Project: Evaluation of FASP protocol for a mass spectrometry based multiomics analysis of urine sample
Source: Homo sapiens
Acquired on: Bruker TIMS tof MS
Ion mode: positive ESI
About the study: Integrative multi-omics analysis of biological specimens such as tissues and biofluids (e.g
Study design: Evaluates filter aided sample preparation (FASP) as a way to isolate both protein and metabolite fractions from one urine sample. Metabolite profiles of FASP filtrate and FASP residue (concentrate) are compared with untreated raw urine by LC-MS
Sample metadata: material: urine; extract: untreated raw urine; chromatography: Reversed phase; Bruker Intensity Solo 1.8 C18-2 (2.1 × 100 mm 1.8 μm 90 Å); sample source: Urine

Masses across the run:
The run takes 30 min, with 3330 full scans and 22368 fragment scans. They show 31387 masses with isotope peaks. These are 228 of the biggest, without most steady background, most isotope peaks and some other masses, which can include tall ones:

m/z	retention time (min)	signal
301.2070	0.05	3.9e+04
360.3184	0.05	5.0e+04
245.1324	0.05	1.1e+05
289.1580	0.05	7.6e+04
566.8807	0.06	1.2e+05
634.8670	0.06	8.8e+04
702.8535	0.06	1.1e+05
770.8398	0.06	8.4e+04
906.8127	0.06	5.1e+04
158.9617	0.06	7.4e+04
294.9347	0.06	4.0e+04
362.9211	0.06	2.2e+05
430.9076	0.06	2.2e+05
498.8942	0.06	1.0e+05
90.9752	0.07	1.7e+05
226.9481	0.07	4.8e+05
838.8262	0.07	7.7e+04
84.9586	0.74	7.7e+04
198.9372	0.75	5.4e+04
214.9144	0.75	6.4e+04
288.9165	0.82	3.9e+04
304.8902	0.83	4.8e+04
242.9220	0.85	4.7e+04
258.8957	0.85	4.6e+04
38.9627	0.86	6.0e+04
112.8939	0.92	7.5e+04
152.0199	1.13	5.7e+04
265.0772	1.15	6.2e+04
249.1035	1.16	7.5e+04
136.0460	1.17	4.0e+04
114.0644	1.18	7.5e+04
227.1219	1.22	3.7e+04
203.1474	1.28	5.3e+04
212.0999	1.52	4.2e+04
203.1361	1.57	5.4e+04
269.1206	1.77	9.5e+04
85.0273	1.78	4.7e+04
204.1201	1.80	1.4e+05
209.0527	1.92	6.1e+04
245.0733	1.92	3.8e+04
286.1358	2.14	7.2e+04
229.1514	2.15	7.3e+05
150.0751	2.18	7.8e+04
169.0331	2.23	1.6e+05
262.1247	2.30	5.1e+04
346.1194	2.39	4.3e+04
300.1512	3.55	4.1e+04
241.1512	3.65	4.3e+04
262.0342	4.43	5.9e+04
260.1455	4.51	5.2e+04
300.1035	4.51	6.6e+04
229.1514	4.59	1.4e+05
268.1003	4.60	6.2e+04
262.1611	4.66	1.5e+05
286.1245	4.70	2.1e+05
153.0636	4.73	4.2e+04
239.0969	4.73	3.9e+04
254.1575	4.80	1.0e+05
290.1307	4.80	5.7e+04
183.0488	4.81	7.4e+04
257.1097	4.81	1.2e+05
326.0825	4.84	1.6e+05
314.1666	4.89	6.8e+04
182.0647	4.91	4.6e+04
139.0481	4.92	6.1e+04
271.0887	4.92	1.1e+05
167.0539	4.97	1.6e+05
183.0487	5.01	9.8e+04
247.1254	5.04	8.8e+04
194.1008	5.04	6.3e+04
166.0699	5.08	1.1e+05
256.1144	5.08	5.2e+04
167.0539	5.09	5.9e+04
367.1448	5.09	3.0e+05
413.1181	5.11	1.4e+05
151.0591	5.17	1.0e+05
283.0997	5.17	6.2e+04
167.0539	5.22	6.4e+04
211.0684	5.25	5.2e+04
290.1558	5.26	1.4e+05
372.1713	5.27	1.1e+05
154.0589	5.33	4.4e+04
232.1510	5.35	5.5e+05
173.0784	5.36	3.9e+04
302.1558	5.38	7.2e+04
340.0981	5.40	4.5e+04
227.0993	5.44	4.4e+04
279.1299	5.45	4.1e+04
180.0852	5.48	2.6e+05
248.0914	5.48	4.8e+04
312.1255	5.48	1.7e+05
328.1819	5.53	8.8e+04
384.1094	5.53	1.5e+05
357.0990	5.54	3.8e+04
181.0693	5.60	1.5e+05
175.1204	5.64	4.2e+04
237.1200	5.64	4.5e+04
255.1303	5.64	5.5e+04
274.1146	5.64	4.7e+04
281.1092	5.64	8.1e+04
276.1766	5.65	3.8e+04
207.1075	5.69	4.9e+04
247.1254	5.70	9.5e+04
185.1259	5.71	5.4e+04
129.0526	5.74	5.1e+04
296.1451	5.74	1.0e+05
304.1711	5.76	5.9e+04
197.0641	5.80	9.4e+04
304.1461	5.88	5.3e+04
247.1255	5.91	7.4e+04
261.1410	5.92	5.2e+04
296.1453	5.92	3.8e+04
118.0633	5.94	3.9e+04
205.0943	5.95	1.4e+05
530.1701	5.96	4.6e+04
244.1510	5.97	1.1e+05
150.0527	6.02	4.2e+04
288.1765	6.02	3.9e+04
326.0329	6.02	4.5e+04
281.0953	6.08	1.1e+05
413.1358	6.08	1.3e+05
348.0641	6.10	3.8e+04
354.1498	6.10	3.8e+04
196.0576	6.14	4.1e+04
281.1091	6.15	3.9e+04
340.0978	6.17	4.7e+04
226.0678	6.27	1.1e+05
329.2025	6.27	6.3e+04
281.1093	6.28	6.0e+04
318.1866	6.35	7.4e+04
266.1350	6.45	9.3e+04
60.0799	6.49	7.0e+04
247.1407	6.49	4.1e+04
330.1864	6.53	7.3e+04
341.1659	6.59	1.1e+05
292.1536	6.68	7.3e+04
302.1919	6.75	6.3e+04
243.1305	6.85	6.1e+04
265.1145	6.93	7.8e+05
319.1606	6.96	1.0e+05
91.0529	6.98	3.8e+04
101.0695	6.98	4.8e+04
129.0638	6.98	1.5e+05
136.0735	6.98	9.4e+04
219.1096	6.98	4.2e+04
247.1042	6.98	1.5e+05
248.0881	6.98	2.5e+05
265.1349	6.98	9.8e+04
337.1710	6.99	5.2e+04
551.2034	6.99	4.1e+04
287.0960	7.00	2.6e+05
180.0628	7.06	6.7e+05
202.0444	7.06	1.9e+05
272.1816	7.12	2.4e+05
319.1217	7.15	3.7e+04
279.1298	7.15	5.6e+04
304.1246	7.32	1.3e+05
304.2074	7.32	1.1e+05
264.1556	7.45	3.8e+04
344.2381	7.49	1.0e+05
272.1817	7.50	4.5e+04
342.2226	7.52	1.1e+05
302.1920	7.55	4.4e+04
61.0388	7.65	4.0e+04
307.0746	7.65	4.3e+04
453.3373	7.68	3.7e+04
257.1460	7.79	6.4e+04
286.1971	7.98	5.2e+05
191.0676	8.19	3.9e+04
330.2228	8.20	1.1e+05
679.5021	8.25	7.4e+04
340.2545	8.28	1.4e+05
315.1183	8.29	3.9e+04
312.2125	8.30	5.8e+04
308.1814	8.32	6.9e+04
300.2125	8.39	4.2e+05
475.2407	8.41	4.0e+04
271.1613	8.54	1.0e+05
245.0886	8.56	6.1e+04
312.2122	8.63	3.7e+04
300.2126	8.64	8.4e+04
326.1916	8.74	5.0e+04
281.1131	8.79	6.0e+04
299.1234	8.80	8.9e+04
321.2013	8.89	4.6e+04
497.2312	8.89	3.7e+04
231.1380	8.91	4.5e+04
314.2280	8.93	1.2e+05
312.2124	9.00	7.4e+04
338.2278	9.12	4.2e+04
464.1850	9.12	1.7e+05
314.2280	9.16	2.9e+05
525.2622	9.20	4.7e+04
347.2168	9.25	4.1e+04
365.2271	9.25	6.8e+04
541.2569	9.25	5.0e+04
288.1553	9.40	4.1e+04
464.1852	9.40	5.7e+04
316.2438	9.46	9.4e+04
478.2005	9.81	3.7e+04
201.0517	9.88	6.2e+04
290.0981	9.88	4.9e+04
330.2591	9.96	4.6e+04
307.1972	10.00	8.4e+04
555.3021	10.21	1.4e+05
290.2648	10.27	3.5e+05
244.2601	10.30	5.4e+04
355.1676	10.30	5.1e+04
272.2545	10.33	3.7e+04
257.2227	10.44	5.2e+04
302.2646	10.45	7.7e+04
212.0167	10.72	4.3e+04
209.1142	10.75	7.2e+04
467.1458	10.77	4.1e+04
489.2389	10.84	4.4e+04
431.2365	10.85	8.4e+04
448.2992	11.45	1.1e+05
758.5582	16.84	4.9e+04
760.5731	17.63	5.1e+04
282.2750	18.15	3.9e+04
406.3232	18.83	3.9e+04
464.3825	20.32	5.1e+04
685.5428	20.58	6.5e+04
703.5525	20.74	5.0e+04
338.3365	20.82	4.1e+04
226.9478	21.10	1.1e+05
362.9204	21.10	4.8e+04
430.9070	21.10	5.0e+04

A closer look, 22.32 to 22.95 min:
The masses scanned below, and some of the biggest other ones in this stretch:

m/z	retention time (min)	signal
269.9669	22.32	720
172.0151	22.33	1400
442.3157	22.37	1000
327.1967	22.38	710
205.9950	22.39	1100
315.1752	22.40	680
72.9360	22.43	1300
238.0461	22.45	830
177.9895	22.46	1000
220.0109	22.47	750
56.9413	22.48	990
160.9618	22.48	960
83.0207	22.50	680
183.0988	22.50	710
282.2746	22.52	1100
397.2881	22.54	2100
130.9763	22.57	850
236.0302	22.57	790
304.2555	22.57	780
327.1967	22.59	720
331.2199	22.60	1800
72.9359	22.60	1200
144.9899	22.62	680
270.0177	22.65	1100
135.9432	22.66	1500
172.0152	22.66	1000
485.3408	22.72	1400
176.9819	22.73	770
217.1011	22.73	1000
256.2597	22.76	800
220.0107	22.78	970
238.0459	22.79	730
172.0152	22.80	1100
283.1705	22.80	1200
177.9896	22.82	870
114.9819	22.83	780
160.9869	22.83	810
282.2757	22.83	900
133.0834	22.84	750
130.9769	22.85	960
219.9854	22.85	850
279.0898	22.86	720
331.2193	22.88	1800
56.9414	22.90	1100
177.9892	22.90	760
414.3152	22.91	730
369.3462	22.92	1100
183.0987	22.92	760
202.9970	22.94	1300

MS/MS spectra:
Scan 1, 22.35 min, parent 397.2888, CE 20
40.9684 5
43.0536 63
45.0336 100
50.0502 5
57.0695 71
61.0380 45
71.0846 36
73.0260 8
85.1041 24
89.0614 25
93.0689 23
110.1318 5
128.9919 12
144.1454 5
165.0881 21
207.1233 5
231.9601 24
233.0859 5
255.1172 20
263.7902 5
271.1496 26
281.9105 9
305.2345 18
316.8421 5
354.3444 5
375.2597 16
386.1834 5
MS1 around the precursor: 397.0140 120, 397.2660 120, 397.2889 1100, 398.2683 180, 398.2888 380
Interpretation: Low-mass fragments fit 71.0846 C5H11+, 57.0695 C4H9+, 45.0336 C2H5O+, 43.0536 C3H7+. No confident formula. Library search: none.

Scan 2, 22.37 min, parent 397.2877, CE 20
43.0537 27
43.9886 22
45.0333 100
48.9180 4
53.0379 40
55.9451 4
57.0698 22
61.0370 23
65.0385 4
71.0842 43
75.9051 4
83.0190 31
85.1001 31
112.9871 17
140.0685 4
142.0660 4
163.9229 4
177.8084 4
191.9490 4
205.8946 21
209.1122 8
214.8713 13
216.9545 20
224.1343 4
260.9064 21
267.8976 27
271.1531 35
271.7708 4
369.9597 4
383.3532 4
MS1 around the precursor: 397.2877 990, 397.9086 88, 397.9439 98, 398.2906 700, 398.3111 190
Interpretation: Low-mass fragments fit 85.1001 C6H13+, 71.0842 C5H11+, 57.0698 C4H9+, 45.0333 C2H5O+, 43.0537 C3H7+. No confident formula. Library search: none.

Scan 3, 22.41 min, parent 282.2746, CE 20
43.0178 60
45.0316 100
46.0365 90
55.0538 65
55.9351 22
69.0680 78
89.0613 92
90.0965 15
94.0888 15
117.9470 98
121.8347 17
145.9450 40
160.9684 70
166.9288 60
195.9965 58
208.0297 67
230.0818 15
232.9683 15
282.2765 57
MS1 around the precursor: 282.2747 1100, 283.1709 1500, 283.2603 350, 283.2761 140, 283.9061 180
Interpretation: The ion is C18H36NO+. This scan alone may not settle the call. Much of the strong signal is not assigned to this ion.

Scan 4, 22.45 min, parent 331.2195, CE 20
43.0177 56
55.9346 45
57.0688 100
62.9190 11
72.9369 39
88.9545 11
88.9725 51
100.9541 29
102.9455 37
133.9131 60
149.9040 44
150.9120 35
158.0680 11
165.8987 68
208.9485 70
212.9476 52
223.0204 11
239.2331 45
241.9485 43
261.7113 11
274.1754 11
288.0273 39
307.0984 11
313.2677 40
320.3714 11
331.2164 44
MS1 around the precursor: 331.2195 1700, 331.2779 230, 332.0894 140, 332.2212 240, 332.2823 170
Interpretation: Low-mass fragments fit 57.0688 C4H9+, 43.0177 C2H3O+. No confident formula. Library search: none.

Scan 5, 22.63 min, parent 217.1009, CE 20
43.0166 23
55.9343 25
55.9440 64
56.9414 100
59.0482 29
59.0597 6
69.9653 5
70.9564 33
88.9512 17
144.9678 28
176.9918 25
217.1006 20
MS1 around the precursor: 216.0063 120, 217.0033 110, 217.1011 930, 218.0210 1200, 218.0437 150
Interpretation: Likely inorganic or metal-containing ion. This scan alone may not settle the call. Confidence 0.77.

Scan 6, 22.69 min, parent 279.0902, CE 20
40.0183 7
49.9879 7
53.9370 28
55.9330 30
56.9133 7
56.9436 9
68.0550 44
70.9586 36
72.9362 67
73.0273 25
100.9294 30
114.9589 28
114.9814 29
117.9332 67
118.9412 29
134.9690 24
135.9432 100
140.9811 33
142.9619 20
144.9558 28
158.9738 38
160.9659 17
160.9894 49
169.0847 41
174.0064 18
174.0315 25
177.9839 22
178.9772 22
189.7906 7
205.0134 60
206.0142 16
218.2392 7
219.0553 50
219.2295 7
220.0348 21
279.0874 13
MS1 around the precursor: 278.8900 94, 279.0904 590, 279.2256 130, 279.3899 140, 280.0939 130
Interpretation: Low-mass fragments fit 73.0273 C3H5O2+, 40.0183 C2H2N+. No confident formula. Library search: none.

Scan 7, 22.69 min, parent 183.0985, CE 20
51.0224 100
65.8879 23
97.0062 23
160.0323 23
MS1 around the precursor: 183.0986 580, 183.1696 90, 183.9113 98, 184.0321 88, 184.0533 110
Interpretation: Best ion formula, uncertain: C10H15O3+. This scan alone may not settle the call. Confidence 0.81.
Fragment ions:
- 51.0224 C4H3+
Candidates for C10H14O3 [M+H]+, with the chance of each:
- Mephenesin, Cc1ccccc1OCC(O)CO 0.25
- none of these 0.75

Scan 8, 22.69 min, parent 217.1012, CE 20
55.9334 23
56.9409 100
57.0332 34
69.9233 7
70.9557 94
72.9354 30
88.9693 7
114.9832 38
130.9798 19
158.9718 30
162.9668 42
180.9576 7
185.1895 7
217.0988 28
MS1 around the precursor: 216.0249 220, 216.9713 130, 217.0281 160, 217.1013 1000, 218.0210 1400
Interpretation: Likely inorganic or metal-containing ion. This scan alone may not settle the call. Confidence 0.76.

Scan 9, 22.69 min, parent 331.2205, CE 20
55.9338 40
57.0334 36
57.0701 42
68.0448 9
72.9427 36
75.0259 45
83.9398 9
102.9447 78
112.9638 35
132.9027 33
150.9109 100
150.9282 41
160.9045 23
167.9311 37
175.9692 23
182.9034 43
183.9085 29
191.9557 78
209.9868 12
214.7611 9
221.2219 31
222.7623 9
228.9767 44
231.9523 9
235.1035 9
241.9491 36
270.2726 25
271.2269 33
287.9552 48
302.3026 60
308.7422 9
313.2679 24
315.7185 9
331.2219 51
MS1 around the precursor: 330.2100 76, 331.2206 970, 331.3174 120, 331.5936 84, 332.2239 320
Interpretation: Low-mass fragments fit 57.0701 C4H9+, 57.0334 C3H5O+. No confident formula. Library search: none.

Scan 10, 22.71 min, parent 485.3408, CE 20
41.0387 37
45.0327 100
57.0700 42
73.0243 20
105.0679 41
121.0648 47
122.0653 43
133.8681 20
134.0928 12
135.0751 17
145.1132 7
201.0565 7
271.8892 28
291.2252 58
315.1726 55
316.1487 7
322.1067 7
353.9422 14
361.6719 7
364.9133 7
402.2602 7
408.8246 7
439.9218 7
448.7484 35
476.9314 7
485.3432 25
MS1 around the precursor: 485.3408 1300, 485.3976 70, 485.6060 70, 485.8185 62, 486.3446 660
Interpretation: Low-mass fragments fit 57.0700 C4H9+, 45.0327 C2H5O+, 41.0387 C3H5+. No confident formula. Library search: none.

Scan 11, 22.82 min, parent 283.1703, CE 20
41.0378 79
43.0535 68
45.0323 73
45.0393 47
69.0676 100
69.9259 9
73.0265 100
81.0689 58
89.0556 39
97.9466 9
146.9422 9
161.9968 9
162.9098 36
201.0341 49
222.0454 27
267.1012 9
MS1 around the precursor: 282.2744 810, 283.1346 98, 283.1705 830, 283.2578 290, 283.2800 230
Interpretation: Low-mass fragments fit 73.0265 C3H5O2+, 69.0676 C5H9+, 45.0323 C2H5O+, 43.0535 C3H7+, 41.0378 C3H5+. Ranked ion formulas (unconfirmed): C19H23O2+, score 0.32; C16H27O2S+, score 0.10; C12H27O7+, score 0.09. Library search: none. The spectrum may be mixed.

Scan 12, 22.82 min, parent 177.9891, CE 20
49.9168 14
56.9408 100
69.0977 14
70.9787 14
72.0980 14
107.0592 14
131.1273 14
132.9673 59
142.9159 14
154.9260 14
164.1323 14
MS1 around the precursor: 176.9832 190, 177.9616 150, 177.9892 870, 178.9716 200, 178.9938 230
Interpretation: Likely inorganic or metal-containing ion. Confidence 0.65.

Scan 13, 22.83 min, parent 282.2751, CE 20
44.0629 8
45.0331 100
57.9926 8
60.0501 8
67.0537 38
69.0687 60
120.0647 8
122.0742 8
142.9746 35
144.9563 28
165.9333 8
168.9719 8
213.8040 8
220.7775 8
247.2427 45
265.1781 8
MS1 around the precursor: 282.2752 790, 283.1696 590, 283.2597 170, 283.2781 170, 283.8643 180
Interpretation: The ion is C18H36NO+. This scan alone may not settle the call. Confidence 0.93.
Fragment ions:
- 45.0331 C2H5O+
- 67.0537 C5H7+
- 69.0687 C5H9+
- 247.2427 C18H31+ loss of H2O + NH3
Candidates for C18H37NO2 [M+H-H2O]+, with the chance of each:
- Palmitoylethanolamide, CCCCCCCCCCCCCCCC(=O)NCCO 0.36
- none of these 0.64

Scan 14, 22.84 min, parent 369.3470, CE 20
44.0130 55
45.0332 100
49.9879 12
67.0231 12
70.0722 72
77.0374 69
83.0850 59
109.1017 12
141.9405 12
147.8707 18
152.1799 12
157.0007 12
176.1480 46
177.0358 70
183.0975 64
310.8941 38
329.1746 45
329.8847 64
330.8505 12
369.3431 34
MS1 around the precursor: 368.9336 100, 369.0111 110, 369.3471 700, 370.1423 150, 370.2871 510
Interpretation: Low-mass fragments fit 109.1017 C8H13+, 83.0850 C6H11+, 45.0332 C2H5O+. No confident formula. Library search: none. The spectrum may be mixed.

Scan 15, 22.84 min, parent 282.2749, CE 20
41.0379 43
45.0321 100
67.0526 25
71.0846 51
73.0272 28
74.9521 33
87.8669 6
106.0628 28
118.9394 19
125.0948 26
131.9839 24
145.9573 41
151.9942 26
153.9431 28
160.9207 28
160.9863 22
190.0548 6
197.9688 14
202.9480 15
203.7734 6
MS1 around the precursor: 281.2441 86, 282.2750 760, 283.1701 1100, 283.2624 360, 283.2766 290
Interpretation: The ion is C18H36NO+. This scan alone may not settle the call. Much of the strong signal is not assigned to this ion.

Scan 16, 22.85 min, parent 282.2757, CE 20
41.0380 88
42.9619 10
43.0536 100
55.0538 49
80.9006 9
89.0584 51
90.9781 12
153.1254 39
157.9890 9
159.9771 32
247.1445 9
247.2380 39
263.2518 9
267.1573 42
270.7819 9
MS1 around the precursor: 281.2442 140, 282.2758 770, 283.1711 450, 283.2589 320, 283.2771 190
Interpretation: The ion is C18H36NO+. This scan alone may not settle the call. Confidence 0.93.
Fragment ions:
- 41.0380 C3H5+
- 43.0536 C3H7+
- 55.0538 C4H7+
- 153.1254 C10H17O+
- 247.2380 C18H31+ loss of H2O + NH3
Candidates for C18H37NO2 [M+H-H2O]+, with the chance of each:
- Palmitoylethanolamide, CCCCCCCCCCCCCCCC(=O)NCCO 0.36
- none of these 0.64

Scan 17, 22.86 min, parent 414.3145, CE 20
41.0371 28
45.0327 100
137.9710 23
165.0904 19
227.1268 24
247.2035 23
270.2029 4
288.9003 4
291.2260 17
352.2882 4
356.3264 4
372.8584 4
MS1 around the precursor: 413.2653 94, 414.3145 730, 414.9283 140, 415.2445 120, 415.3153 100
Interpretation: Low-mass fragments fit 45.0327 C2H5O+, 41.0371 C3H5+. No confident formula. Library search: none.

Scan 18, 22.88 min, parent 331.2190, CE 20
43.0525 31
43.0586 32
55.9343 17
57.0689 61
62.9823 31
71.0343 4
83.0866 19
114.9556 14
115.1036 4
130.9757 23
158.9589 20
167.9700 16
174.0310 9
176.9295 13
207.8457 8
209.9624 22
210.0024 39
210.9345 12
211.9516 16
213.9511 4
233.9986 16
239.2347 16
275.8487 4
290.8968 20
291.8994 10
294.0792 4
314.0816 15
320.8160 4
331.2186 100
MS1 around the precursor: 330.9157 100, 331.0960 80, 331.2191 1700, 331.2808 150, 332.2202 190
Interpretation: Low-mass fragments fit 83.0866 C6H11+, 57.0689 C4H9+, 43.0525 C3H7+. No confident formula. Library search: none.

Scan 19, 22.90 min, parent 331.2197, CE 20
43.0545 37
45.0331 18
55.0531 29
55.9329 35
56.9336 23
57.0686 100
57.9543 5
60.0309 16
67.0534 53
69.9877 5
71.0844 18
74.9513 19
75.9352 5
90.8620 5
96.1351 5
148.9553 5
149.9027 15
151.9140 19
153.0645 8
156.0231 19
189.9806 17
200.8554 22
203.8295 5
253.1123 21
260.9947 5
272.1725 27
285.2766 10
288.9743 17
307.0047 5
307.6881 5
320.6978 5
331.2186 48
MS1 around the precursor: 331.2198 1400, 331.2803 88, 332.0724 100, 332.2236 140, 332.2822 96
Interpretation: Best ion formula, uncertain: C16H31N2O5+. The call may need more than this one scan. Confidence 0.53.
Fragment ions:
- 43.0545 C3H7+
- 45.0331 C2H5O+
- 55.0531 C4H7+
- 57.0686 C4H9+
- 67.0534 C5H7+
- 71.0844 C5H11+
- 153.0645 C7H9N2O2+
- 331.2186 C16H31N2O5+ (precursor)

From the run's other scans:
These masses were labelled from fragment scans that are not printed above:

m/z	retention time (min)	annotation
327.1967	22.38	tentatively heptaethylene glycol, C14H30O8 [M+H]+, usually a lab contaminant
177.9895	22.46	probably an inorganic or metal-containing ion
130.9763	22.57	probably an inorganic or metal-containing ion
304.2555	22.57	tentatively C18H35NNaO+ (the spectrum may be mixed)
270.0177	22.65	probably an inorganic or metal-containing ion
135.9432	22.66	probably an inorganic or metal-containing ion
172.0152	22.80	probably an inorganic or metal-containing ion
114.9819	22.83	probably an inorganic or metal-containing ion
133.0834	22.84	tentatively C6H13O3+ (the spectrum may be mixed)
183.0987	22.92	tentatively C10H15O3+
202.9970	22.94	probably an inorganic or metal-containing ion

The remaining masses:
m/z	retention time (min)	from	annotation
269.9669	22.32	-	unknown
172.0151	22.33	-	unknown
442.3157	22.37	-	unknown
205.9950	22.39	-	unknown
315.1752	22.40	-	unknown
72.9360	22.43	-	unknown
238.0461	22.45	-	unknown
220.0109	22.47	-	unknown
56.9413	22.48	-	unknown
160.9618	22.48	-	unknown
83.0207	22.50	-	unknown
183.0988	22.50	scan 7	tentatively C10H15O3+
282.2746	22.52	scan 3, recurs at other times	probably C18H36NO+ (the spectrum may be mixed) (perhaps background, or a peak's tail)
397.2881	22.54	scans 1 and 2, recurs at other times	unknown (perhaps background, or a peak's tail)
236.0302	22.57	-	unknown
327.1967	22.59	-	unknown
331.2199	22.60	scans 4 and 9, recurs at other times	unknown (perhaps background, or a peak's tail)
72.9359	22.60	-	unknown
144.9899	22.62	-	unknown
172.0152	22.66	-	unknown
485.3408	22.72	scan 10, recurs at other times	unknown (perhaps background, or a peak's tail)
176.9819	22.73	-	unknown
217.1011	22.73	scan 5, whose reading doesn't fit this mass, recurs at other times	unknown (perhaps background, or a peak's tail)
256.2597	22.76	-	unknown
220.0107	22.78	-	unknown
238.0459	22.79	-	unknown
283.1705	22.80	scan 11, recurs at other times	unknown (perhaps background, or a peak's tail)
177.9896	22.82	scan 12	probably an inorganic or metal-containing ion
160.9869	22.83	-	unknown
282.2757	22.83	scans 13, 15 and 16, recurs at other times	probably C18H36NO+ (perhaps background, or a peak's tail)
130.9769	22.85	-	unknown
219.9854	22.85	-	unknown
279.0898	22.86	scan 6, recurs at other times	unknown (perhaps background, or a peak's tail)
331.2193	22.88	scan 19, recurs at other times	tentatively C16H31N2O5+ (perhaps background, or a peak's tail)
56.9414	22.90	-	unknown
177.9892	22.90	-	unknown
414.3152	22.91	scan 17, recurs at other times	unknown (perhaps background, or a peak's tail)
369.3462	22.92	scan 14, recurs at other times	unknown (perhaps background, or a peak's tail)